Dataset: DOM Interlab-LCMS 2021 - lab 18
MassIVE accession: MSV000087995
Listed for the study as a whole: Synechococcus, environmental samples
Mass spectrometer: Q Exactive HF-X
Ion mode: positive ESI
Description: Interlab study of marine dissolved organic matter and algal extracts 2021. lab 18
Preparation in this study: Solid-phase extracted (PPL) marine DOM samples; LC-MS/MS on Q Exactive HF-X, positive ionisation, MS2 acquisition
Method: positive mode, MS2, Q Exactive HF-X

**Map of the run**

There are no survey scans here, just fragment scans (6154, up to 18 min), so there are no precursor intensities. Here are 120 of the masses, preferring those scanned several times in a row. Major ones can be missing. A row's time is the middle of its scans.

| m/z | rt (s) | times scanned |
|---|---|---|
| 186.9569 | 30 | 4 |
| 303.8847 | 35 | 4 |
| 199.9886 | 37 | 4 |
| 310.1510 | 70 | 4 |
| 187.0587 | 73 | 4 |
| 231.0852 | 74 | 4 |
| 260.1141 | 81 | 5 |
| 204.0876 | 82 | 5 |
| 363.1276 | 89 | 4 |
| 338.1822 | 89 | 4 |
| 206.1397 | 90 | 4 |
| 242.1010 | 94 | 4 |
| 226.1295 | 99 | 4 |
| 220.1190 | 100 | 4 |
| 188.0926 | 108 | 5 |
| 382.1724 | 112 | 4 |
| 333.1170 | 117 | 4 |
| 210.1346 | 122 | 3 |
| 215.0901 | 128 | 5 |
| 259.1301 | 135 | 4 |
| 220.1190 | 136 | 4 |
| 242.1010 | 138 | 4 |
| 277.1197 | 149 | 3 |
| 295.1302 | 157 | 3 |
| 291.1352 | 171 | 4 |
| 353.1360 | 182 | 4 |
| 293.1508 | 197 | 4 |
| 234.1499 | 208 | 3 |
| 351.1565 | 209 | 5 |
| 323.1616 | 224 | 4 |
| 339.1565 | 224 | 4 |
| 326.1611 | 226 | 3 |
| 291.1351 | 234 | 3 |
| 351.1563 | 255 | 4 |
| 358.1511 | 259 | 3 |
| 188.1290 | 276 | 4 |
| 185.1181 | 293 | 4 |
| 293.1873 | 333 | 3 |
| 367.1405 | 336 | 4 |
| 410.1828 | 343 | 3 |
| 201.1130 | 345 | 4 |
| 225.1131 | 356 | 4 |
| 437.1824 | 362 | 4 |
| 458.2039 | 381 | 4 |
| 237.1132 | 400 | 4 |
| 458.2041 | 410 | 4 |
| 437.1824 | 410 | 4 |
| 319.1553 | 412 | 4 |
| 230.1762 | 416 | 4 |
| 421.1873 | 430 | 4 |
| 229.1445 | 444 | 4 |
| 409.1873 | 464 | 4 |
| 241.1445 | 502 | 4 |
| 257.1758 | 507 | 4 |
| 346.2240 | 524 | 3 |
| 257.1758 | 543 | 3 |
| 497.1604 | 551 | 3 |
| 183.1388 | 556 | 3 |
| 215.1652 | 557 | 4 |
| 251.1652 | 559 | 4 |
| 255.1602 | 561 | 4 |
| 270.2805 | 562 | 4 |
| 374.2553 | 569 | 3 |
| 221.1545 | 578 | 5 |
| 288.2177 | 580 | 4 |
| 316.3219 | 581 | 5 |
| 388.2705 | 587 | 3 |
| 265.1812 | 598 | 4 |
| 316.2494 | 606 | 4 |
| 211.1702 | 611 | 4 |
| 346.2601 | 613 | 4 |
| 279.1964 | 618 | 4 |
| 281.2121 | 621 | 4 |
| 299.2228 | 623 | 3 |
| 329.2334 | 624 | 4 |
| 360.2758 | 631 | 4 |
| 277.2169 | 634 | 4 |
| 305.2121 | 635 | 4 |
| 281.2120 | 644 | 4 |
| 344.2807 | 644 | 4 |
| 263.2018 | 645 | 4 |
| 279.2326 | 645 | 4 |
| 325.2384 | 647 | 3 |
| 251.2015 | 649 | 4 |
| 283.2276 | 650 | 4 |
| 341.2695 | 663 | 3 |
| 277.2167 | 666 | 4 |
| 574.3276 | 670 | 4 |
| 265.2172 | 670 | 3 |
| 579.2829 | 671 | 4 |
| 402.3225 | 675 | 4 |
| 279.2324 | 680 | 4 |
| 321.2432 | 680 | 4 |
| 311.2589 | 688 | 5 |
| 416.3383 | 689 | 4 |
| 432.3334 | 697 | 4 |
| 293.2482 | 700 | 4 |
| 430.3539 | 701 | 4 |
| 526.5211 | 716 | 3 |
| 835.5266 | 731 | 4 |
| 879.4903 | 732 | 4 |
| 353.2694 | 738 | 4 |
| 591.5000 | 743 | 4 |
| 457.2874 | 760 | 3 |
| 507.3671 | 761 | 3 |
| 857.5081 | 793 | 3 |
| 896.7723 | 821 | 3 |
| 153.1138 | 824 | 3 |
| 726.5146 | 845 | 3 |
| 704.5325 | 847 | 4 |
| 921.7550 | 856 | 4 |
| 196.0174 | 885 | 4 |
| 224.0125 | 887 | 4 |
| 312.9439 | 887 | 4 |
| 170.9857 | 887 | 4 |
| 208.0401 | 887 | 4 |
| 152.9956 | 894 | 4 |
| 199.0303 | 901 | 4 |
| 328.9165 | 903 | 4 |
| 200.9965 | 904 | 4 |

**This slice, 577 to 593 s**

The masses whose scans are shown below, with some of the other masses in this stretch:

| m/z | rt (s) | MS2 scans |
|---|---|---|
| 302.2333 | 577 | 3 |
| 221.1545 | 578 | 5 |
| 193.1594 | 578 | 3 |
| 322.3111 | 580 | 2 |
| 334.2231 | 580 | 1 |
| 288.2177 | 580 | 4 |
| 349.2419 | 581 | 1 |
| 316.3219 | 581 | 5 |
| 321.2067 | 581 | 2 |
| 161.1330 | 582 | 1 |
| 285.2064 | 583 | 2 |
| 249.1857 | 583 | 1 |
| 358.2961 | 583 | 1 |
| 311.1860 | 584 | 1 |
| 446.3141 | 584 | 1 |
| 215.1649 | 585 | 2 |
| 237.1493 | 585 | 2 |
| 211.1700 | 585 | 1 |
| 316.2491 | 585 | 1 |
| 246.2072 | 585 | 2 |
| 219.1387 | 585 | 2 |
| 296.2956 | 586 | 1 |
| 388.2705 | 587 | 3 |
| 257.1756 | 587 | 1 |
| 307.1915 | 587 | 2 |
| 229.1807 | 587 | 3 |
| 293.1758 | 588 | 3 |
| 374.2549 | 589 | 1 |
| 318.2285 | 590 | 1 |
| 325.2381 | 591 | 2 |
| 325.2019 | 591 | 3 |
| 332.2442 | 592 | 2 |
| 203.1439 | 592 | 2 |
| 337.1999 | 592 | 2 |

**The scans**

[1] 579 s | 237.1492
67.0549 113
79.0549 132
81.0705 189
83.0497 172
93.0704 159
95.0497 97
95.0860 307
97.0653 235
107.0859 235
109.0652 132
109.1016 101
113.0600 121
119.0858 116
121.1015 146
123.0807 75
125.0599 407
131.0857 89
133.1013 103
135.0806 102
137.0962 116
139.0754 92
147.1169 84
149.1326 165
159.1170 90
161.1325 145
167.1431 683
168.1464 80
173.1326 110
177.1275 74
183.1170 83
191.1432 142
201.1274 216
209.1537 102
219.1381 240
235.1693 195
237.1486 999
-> Composition C14H21O3+; not identified further. Estimated probability 1.00.
Peak assignments:
  m/z 237.1486 precursor
  m/z 219.1381 C14H19O2+ (H2O lost)
  m/z 209.1537 C13H21O2+ (CO lost)
  m/z 201.1274 C14H17O+ (2 H2O lost)
  m/z 191.1432 C13H19O+ (CH2O2 lost)
  m/z 183.1170 C14H15+ (3 H2O lost)
  m/z 177.1275 C12H17O+ (C2H4O2 lost)
  m/z 173.1326 C13H17+ (CH2O2 + H2O lost)
  m/z 167.1431 C11H19O+ (C3H2O2 lost)
  m/z 161.1325 C12H17+ (C2H4O3 lost)
  m/z 159.1170 C12H15+ (C2H6O3 lost)
  m/z 149.1326 C11H17+ (C3H4O3 lost)
  m/z 147.1169 C11H15+ (C3H6O3 lost)
  m/z 139.0754 C8H11O2+ (C6H10O lost)
  m/z 137.0962 C9H13O+
  m/z 135.0806 C9H11O+
  m/z 133.1013 C10H13+
  m/z 131.0857 C10H11+
  m/z 125.0599 C7H9O2+
  m/z 123.0807 C8H11O+
  m/z 119.0858 C9H11+
  m/z 113.0600 C6H9O2+
  m/z 109.1016 C8H13+
  m/z 109.0652 C7H9O+
  m/z 107.0859 C8H11+
  m/z 97.0653 C6H9O+
  m/z 95.0860 C7H11+
  m/z 95.0497 C6H7O+
  m/z 93.0704 C7H9+
  m/z 83.0497 C5H7O+
  m/z 81.0705 C6H9+
  m/z 79.0549 C6H7+
  m/z 67.0549 C5H7+

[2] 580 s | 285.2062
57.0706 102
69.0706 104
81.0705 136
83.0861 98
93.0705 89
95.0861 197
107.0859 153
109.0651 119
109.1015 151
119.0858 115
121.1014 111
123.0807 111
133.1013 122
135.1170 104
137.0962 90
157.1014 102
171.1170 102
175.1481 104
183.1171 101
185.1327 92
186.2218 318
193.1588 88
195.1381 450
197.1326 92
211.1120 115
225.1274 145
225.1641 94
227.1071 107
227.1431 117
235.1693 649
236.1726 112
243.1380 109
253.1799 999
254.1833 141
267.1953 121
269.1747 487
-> Ion C16H29O4+, likely [M+H]+ of C16H28O4; structure open. Estimated probability 0.76.
Peak assignments:
  m/z 269.1747 C15H25O4+ (CH4 lost)
  m/z 267.1953 C16H27O3+ (H2O lost)
  m/z 253.1799 C15H25O3+ (CH4O lost)
  m/z 235.1693 C15H23O2+
  m/z 197.1326 C15H17+
  m/z 195.1381 C12H19O2+ (C4H10O2 lost)
  m/z 193.1588 C13H21O+ (C3H8O3 lost)
  m/z 185.1327 C14H17+
  m/z 183.1171 C14H15+
  m/z 175.1481 C13H19+
  m/z 171.1170 C13H15+
  m/z 137.0962 C9H13O+
  m/z 135.1170 C10H15+
  m/z 133.1013 C10H13+
  m/z 123.0807 C8H11O+
  m/z 119.0858 C9H11+
  m/z 109.1015 C8H13+
  m/z 109.0651 C7H9O+
  m/z 107.0859 C8H11+
  m/z 95.0861 C7H11+
  m/z 93.0705 C7H9+
  m/z 83.0861 C6H11+
  m/z 81.0705 C6H9+
  m/z 69.0706 C5H9+
  m/z 57.0706 C4H9+

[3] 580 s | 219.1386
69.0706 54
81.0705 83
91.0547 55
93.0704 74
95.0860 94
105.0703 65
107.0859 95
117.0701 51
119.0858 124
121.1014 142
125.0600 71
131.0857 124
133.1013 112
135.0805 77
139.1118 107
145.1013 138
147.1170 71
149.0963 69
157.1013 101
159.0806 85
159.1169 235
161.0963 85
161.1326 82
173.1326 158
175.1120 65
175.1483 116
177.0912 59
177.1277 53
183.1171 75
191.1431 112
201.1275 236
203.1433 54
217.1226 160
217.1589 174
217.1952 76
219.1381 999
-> Composition C14H19O2+; not identified further. Estimated probability 0.99.
Peak assignments:
  m/z 219.1381 precursor
  m/z 201.1275 C14H17O+ (H2O lost)
  m/z 191.1431 C13H19O+ (CO lost)
  m/z 183.1171 C14H15+ (2 H2O lost)
  m/z 177.1277 C12H17O+ (C2H2O lost)
  m/z 177.0912 C11H13O2+ (C3H6 lost)
  m/z 175.1483 C13H19+ (CO2 lost)
  m/z 175.1120 C12H15O+ (C2H4O lost)
  m/z 173.1326 C13H17+ (CH2O2 lost)
  m/z 161.1326 C12H17+ (C2H2O2 lost)
  m/z 161.0963 C11H13O+ (C3H6O lost)
  m/z 159.1169 C12H15+ (C2H4O2 lost)
  m/z 159.0806 C11H11O+ (C3H8O lost)
  m/z 157.1013 C12H13+ (C2H6O2 lost)
  m/z 149.0963 C10H13O+ (C4H6O lost)
  m/z 147.1170 C11H15+ (C3H4O2 lost)
  m/z 145.1013 C11H13+ (C3H6O2 lost)
  m/z 139.1118 C9H15O+ (C5H4O lost)
  m/z 135.0805 C9H11O+ (C5H8O lost)
  m/z 133.1013 C10H13+ (C4H6O2 lost)
  m/z 131.0857 C10H11+ (C4H8O2 lost)
  m/z 125.0600 C7H9O2+ (C7H10 lost)
  m/z 119.0858 C9H11+
  m/z 117.0701 C9H9+
  m/z 107.0859 C8H11+
  m/z 105.0703 C8H9+
  m/z 95.0860 C7H11+
  m/z 93.0704 C7H9+
  m/z 91.0547 C7H7+
  m/z 81.0705 C6H9+
  m/z 69.0706 C5H9+

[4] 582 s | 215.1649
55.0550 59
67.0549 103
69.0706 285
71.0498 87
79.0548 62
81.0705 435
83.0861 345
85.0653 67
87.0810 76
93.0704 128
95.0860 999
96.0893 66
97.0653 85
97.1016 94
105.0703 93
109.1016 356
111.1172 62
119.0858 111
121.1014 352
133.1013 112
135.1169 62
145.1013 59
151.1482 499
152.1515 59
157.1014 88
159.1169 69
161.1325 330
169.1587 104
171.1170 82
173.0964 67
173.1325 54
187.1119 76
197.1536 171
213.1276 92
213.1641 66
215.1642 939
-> Level 3: related to the [M+H-H2O]+ ion of Dodecanedioic acid, O=C(O)CCCCCCCCCCC(=O)O, with +H2 (+2.0157 Da). Ion formula C12H23O3+. The scaffold is a hypothesis.
Peak assignments:
  m/z 215.1642 precursor
  m/z 169.1587 C11H21O+ (CH2O2 lost)
  m/z 161.1325 C12H17+ (3 H2O lost)
  m/z 151.1482 C11H19+ (CH2O2 + H2O lost)
  m/z 135.1169 C10H15+
  m/z 133.1013 C10H13+
  m/z 119.0858 C9H11+
  m/z 111.1172 C8H15+
  m/z 109.1016 C8H13+
  m/z 105.0703 C8H9+
  m/z 97.1016 C7H13+
  m/z 97.0653 C6H9O+
  m/z 95.0860 C7H11+
  m/z 93.0704 C7H9+
  m/z 87.0810 C5H11O+
  m/z 85.0653 C5H9O+
  m/z 83.0861 C6H11+
  m/z 81.0705 C6H9+
  m/z 79.0548 C6H7+
  m/z 71.0498 C4H7O+
  m/z 69.0706 C5H9+
  m/z 67.0549 C5H7+
  m/z 55.0550 C4H7+

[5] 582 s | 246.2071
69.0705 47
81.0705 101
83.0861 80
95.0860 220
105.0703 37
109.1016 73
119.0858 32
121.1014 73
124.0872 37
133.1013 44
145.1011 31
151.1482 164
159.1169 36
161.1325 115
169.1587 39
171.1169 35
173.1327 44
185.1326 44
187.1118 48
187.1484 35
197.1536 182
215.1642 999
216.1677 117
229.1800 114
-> Composition C13H28NO3+; not identified further. Estimated probability 1.00.
Peak assignments:
  m/z 229.1800 C13H25O3+ (NH3 lost)
  m/z 215.1642 C12H23O3+ (CH5N lost)
  m/z 197.1536 C12H21O2+
  m/z 161.1325 C12H17+
  m/z 151.1482 C11H19+
  m/z 133.1013 C10H13+
  m/z 109.1016 C8H13+
  m/z 95.0860 C7H11+
  m/z 83.0861 C6H11+
  m/z 81.0705 C6H9+
  m/z 69.0705 C5H9+

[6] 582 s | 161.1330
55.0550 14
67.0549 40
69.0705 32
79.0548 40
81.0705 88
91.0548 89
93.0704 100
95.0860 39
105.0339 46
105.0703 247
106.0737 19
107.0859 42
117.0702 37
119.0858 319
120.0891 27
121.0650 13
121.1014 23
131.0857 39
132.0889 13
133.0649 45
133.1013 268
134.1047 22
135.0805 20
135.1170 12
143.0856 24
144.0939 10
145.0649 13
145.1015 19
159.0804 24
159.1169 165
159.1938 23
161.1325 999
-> Composition C12H17+; not identified further. Estimated probability 0.99.
Peak assignments:
  m/z 161.1325 precursor
  m/z 145.1015 C11H13+ (CH4 lost)
  m/z 133.1013 C10H13+ (C2H4 lost)
  m/z 131.0857 C10H11+ (C2H6 lost)
  m/z 119.0858 C9H11+ (C3H6 lost)
  m/z 117.0702 C9H9+ (C3H8 lost)
  m/z 107.0859 C8H11+ (C4H6 lost)
  m/z 105.0703 C8H9+ (C4H8 lost)
  m/z 95.0860 C7H11+ (C5H6 lost)
  m/z 93.0704 C7H9+ (C5H8 lost)
  m/z 91.0548 C7H7+ (C5H10 lost)
  m/z 81.0705 C6H9+ (C6H8 lost)
  m/z 79.0548 C6H7+ (C6H10 lost)
  m/z 69.0705 C5H9+ (C7H8 lost)
  m/z 67.0549 C5H7+ (C7H10 lost)
  m/z 55.0550 C4H7+

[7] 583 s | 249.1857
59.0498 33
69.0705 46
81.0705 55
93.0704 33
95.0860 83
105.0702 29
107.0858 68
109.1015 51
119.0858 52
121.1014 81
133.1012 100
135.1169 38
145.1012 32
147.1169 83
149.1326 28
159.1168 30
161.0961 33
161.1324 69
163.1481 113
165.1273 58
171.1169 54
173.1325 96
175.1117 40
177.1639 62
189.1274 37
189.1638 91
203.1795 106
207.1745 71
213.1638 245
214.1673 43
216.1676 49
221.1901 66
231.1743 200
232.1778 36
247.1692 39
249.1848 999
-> Composition C16H25O2+; not identified further. Estimated probability 1.00.
Peak assignments:
  m/z 249.1848 precursor
  m/z 231.1743 C16H23O+ (H2O lost)
  m/z 221.1901 C15H25O+ (CO lost)
  m/z 213.1638 C16H21+ (2 H2O lost)
  m/z 207.1745 C14H23O+ (C2H2O lost)
  m/z 203.1795 C15H23+ (CH2O2 lost)
  m/z 189.1638 C14H21+ (C2H4O2 lost)
  m/z 189.1274 C13H17O+ (C3H8O lost)
  m/z 177.1639 C13H21+ (C3H4O2 lost)
  m/z 175.1117 C12H15O+ (C4H10O lost)
  m/z 173.1325 C13H17+ (C3H8O2 lost)
  m/z 171.1169 C13H15+
  m/z 165.1273 C11H17O+ (C5H8O lost)
  m/z 163.1481 C12H19+ (C4H6O2 lost)
  m/z 161.1324 C12H17+ (C4H8O2 lost)
  m/z 161.0961 C11H13O+ (C5H12O lost)
  m/z 159.1168 C12H15+ (C4H10O2 lost)
  m/z 149.1326 C11H17+
  m/z 147.1169 C11H15+
  m/z 145.1012 C11H13+
  m/z 135.1169 C10H15+
  m/z 133.1012 C10H13+
  m/z 119.0858 C9H11+
  m/z 109.1015 C8H13+
  m/z 107.0858 C8H11+
  m/z 105.0702 C8H9+
  m/z 95.0860 C7H11+
  m/z 93.0704 C7H9+
  m/z 81.0705 C6H9+
  m/z 69.0705 C5H9+
  m/z 59.0498 C3H7O+

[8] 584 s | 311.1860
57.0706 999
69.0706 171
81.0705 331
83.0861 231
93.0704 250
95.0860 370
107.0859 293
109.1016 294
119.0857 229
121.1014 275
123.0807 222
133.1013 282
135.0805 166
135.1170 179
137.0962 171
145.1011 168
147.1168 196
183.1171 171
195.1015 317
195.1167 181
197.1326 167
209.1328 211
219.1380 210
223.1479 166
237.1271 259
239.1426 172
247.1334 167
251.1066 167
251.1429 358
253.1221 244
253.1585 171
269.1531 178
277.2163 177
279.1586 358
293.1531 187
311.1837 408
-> Composition C17H27O5+; not identified further. This ion alone may not settle the call. Estimated probability 0.90.
Peak assignments:
  m/z 311.1837 precursor
  m/z 279.1586 C16H23O4+ (CH4O lost)
  m/z 247.1334 C15H19O3+
  m/z 239.1426 C17H19O+
  m/z 219.1380 C14H19O2+ (C3H8O3 lost)
  m/z 209.1328 C16H17+
  m/z 197.1326 C15H17+
  m/z 195.1167 C15H15+
  m/z 195.1015 C11H15O3+
  m/z 183.1171 C14H15+
  m/z 147.1168 C11H15+
  m/z 145.1011 C11H13+
  m/z 137.0962 C9H13O+
  m/z 135.1170 C10H15+
  m/z 135.0805 C9H11O+
  m/z 133.1013 C10H13+
  m/z 123.0807 C8H11O+
  m/z 119.0857 C9H11+
  m/z 109.1016 C8H13+
  m/z 107.0859 C8H11+
  m/z 95.0860 C7H11+
  m/z 93.0704 C7H9+
  m/z 83.0861 C6H11+
  m/z 81.0705 C6H9+
  m/z 69.0706 C5H9+
  m/z 57.0706 C4H9+

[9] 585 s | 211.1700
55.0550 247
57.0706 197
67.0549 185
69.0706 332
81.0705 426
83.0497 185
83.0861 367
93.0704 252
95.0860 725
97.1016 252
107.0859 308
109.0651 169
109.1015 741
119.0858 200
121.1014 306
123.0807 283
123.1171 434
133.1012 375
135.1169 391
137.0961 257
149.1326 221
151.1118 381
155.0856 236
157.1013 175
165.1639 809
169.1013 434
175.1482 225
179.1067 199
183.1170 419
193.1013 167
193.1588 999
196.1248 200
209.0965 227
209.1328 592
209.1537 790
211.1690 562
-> Composition C13H23O2+; not identified further. Estimated probability 1.00.
Peak assignments:
  m/z 211.1690 precursor
  m/z 193.1588 C13H21O+ (H2O lost)
  m/z 175.1482 C13H19+ (2 H2O lost)
  m/z 165.1639 C12H21+ (CH2O2 lost)
  m/z 151.1118 C10H15O+ (C3H8O lost)
  m/z 149.1326 C11H17+ (C2H6O2 lost)
  m/z 137.0961 C9H13O+ (C4H10O lost)
  m/z 135.1169 C10H15+ (C3H8O2 lost)
  m/z 133.1012 C10H13+
  m/z 123.1171 C9H15+ (C4H8O2 lost)
  m/z 123.0807 C8H11O+ (C5H12O lost)
  m/z 109.1015 C8H13+
  m/z 109.0651 C7H9O+
  m/z 107.0859 C8H11+
  m/z 97.1016 C7H13+
  m/z 95.0860 C7H11+
  m/z 93.0704 C7H9+
  m/z 83.0861 C6H11+
  m/z 83.0497 C5H7O+
  m/z 81.0705 C6H9+
  m/z 69.0706 C5H9+
  m/z 67.0549 C5H7+
  m/z 57.0706 C4H9+
  m/z 55.0550 C4H7+

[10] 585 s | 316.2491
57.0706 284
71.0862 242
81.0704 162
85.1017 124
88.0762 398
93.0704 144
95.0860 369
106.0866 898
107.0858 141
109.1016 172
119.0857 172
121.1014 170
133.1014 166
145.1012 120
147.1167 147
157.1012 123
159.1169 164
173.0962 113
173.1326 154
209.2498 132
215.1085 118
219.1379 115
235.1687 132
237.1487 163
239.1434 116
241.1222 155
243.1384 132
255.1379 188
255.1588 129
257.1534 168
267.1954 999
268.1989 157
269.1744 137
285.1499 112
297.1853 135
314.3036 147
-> Composition C17H34NO4+; not identified further. Estimated probability 0.90.
Peak assignments:
  m/z 267.1954 C16H27O3+
  m/z 235.1687 C15H23O2+
  m/z 173.1326 C13H17+
  m/z 173.0962 C12H13O+
  m/z 159.1169 C12H15+
  m/z 157.1012 C12H13+
  m/z 147.1167 C11H15+
  m/z 145.1012 C11H13+
  m/z 133.1014 C10H13+
  m/z 119.0857 C9H11+
  m/z 109.1016 C8H13+
  m/z 107.0858 C8H11+
  m/z 95.0860 C7H11+
  m/z 93.0704 C7H9+
  m/z 85.1017 C6H13+
  m/z 81.0704 C6H9+
  m/z 71.0862 C5H11+
  m/z 57.0706 C4H9+

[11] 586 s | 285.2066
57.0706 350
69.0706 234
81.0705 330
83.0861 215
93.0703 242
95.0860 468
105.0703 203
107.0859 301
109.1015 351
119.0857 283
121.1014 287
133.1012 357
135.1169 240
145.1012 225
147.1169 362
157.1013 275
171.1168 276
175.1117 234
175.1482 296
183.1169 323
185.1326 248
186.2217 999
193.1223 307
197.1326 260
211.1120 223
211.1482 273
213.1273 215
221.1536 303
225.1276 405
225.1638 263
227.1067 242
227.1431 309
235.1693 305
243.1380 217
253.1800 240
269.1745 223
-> Ion C16H29O4+, likely [M+H]+ of C16H28O4; structure open. Estimated probability 0.82.
Peak assignments:
  m/z 269.1745 C15H25O4+ (CH4 lost)
  m/z 253.1800 C15H25O3+ (CH4O lost)
  m/z 235.1693 C15H23O2+
  m/z 221.1536 C14H21O2+
  m/z 197.1326 C15H17+
  m/z 185.1326 C14H17+
  m/z 183.1169 C14H15+
  m/z 175.1482 C13H19+
  m/z 171.1168 C13H15+
  m/z 147.1169 C11H15+
  m/z 145.1012 C11H13+
  m/z 135.1169 C10H15+
  m/z 133.1012 C10H13+
  m/z 119.0857 C9H11+
  m/z 109.1015 C8H13+
  m/z 107.0859 C8H11+
  m/z 105.0703 C8H9+
  m/z 95.0860 C7H11+
  m/z 93.0703 C7H9+
  m/z 83.0861 C6H11+
  m/z 81.0705 C6H9+
  m/z 69.0706 C5H9+
  m/z 57.0706 C4H9+

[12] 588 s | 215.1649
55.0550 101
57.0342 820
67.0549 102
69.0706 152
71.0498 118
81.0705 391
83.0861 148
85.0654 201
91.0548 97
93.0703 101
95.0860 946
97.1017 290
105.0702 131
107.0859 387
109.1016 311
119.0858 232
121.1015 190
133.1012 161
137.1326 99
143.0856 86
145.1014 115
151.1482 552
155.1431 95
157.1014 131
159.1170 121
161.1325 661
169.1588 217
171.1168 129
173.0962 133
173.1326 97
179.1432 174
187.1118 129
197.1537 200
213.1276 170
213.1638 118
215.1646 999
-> Composition C12H23O3+; not identified further. Estimated probability 1.00.
Peak assignments:
  m/z 215.1646 precursor
  m/z 197.1537 C12H21O2+ (H2O lost)
  m/z 179.1432 C12H19O+ (2 H2O lost)
  m/z 169.1588 C11H21O+ (CH2O2 lost)
  m/z 161.1325 C12H17+ (3 H2O lost)
  m/z 155.1431 C10H19O+ (C2H4O2 lost)
  m/z 151.1482 C11H19+ (CH2O2 + H2O lost)
  m/z 145.1014 C11H13+
  m/z 137.1326 C10H17+ (C2H6O3 lost)
  m/z 133.1012 C10H13+
  m/z 119.0858 C9H11+
  m/z 109.1016 C8H13+
  m/z 107.0859 C8H11+
  m/z 105.0702 C8H9+
  m/z 97.1017 C7H13+
  m/z 95.0860 C7H11+
  m/z 93.0703 C7H9+
  m/z 91.0548 C7H7+
  m/z 85.0654 C5H9O+
  m/z 83.0861 C6H11+
  m/z 81.0705 C6H9+
  m/z 71.0498 C4H7O+
  m/z 69.0706 C5H9+
  m/z 67.0549 C5H7+
  m/z 57.0342 C3H5O+
  m/z 55.0550 C4H7+

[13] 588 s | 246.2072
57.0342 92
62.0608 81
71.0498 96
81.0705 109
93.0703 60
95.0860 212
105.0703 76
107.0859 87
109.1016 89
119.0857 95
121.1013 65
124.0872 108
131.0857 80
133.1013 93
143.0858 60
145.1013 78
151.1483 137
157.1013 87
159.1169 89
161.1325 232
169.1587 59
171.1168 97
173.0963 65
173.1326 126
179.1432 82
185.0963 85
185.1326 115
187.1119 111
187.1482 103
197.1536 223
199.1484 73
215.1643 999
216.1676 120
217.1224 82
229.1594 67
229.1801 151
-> Ion C13H28NO3+, likely [M+NH4]+ of C13H24O3; structure open. Estimated probability 0.99.
Peak assignments:
  m/z 229.1801 C13H25O3+ (NH3 lost)
  m/z 215.1643 C12H23O3+ (CH5N lost)
  m/z 197.1536 C12H21O2+
  m/z 179.1432 C12H19O+
  m/z 169.1587 C11H21O+ (C2H7NO2 lost)
  m/z 161.1325 C12H17+
  m/z 151.1483 C11H19+
  m/z 133.1013 C10H13+
  m/z 131.0857 C10H11+
  m/z 119.0857 C9H11+
  m/z 109.1016 C8H13+
  m/z 107.0859 C8H11+
  m/z 105.0703 C8H9+
  m/z 95.0860 C7H11+
  m/z 93.0703 C7H9+
  m/z 81.0705 C6H9+
  m/z 71.0498 C4H7O+
  m/z 57.0342 C3H5O+

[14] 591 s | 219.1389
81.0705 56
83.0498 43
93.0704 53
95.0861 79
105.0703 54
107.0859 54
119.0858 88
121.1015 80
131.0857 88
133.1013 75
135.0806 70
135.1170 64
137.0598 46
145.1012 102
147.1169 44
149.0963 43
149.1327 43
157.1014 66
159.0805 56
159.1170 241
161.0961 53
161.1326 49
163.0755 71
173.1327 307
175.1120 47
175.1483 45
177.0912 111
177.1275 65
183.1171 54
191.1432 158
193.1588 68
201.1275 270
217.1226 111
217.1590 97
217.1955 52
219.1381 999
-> Composition C14H19O2+; not identified further. Estimated probability 1.00.
Peak assignments:
  m/z 219.1381 precursor
  m/z 201.1275 C14H17O+ (H2O lost)
  m/z 191.1432 C13H19O+ (CO lost)
  m/z 183.1171 C14H15+ (2 H2O lost)
  m/z 177.1275 C12H17O+ (C2H2O lost)
  m/z 177.0912 C11H13O2+ (C3H6 lost)
  m/z 175.1483 C13H19+ (CO2 lost)
  m/z 175.1120 C12H15O+ (C2H4O lost)
  m/z 173.1327 C13H17+ (CH2O2 lost)
  m/z 163.0755 C10H11O2+ (C4H8 lost)
  m/z 161.1326 C12H17+ (C2H2O2 lost)
  m/z 161.0961 C11H13O+ (C3H6O lost)
  m/z 159.1170 C12H15+ (C2H4O2 lost)
  m/z 159.0805 C11H11O+ (C3H8O lost)
  m/z 157.1014 C12H13+ (C2H6O2 lost)
  m/z 149.1327 C11H17+ (C3H2O2 lost)
  m/z 149.0963 C10H13O+ (C4H6O lost)
  m/z 147.1169 C11H15+ (C3H4O2 lost)
  m/z 145.1012 C11H13+ (C3H6O2 lost)
  m/z 137.0598 C8H9O2+ (C6H10 lost)
  m/z 135.1170 C10H15+ (C4H4O2 lost)
  m/z 135.0806 C9H11O+ (C5H8O lost)
  m/z 133.1013 C10H13+ (C4H6O2 lost)
  m/z 131.0857 C10H11+ (C4H8O2 lost)
  m/z 119.0858 C9H11+
  m/z 107.0859 C8H11+
  m/z 105.0703 C8H9+
  m/z 95.0861 C7H11+
  m/z 93.0704 C7H9+
  m/z 83.0498 C5H7O+
  m/z 81.0705 C6H9+

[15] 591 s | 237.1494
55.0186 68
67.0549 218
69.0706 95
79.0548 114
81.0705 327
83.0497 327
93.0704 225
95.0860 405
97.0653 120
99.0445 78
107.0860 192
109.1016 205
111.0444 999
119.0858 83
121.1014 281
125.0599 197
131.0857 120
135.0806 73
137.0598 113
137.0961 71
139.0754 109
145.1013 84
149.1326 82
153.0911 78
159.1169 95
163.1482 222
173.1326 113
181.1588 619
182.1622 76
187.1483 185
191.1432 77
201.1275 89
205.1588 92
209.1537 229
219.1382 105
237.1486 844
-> Composition C14H21O3+; not identified further. Estimated probability 1.00.
Peak assignments:
  m/z 237.1486 precursor
  m/z 219.1382 C14H19O2+ (H2O lost)
  m/z 209.1537 C13H21O2+ (CO lost)
  m/z 201.1275 C14H17O+ (2 H2O lost)
  m/z 191.1432 C13H19O+ (CH2O2 lost)
  m/z 181.1588 C12H21O+ (C2O2 lost)
  m/z 173.1326 C13H17+ (CH2O2 + H2O lost)
  m/z 163.1482 C12H19+ (C2H2O3 lost)
  m/z 159.1169 C12H15+ (C2H6O3 lost)
  m/z 153.0911 C9H13O2+ (C5H8O lost)
  m/z 149.1326 C11H17+ (C3H4O3 lost)
  m/z 145.1013 C11H13+ (C3H8O3 lost)
  m/z 139.0754 C8H11O2+ (C6H10O lost)
  m/z 137.0961 C9H13O+
  m/z 137.0598 C8H9O2+
  m/z 135.0806 C9H11O+
  m/z 131.0857 C10H11+
  m/z 125.0599 C7H9O2+
  m/z 119.0858 C9H11+
  m/z 111.0444 C6H7O2+
  m/z 109.1016 C8H13+
  m/z 107.0860 C8H11+
  m/z 99.0445 C5H7O2+
  m/z 97.0653 C6H9O+
  m/z 95.0860 C7H11+
  m/z 93.0704 C7H9+
  m/z 83.0497 C5H7O+
  m/z 81.0705 C6H9+
  m/z 79.0548 C6H7+
  m/z 69.0706 C5H9+
  m/z 67.0549 C5H7+
  m/z 55.0186 C3H3O+

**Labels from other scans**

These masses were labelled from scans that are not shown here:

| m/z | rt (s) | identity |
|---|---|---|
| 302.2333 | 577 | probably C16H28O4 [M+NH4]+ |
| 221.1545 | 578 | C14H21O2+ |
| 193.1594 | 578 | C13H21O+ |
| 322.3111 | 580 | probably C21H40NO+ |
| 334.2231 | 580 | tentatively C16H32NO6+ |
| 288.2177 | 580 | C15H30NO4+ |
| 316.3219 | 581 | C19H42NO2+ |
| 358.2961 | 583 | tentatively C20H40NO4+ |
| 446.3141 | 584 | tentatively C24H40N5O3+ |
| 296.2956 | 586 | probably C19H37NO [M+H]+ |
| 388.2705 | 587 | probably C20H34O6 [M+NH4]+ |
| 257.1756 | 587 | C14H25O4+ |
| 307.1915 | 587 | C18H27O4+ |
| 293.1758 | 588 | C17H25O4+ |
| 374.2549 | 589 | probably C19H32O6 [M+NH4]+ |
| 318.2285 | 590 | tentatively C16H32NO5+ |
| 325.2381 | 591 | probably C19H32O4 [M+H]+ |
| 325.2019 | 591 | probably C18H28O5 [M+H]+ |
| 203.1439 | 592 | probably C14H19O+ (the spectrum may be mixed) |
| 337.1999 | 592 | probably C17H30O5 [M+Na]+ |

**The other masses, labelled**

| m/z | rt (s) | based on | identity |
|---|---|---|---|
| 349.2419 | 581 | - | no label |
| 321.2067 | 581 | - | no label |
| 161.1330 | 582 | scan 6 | C12H17+ |
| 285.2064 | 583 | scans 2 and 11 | probably C16H28O4 [M+H]+ |
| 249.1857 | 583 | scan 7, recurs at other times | C16H25O2+ (perhaps background, or a peak's tail) |
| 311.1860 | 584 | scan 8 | probably C17H27O5+ |
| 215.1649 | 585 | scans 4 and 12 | C12H23O3+ |
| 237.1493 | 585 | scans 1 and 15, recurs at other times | C14H21O3+ (perhaps background, or a peak's tail) |
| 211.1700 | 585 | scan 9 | C13H23O2+ |
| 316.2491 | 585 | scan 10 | C17H34NO4+ |
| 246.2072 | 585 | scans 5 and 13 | probably C13H24O3 [M+NH4]+ |
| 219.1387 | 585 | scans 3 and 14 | C14H19O2+ |
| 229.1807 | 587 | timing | probably [M+H]+ of the molecule that gives 246.2072 (C13H24O3) |
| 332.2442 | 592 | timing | probably [M+NH4]+ of the molecule that gives 337.1999 (C17H30O5) |

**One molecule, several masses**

- At 585 s, 2 masses probably come from one molecule, C13H24O3: 246.2072 [M+NH4]+ and 229.1807 [M+H]+.
- At 592 s, 2 masses probably come from one molecule, C17H30O5: 337.1999 [M+Na]+ and 332.2442 [M+NH4]+.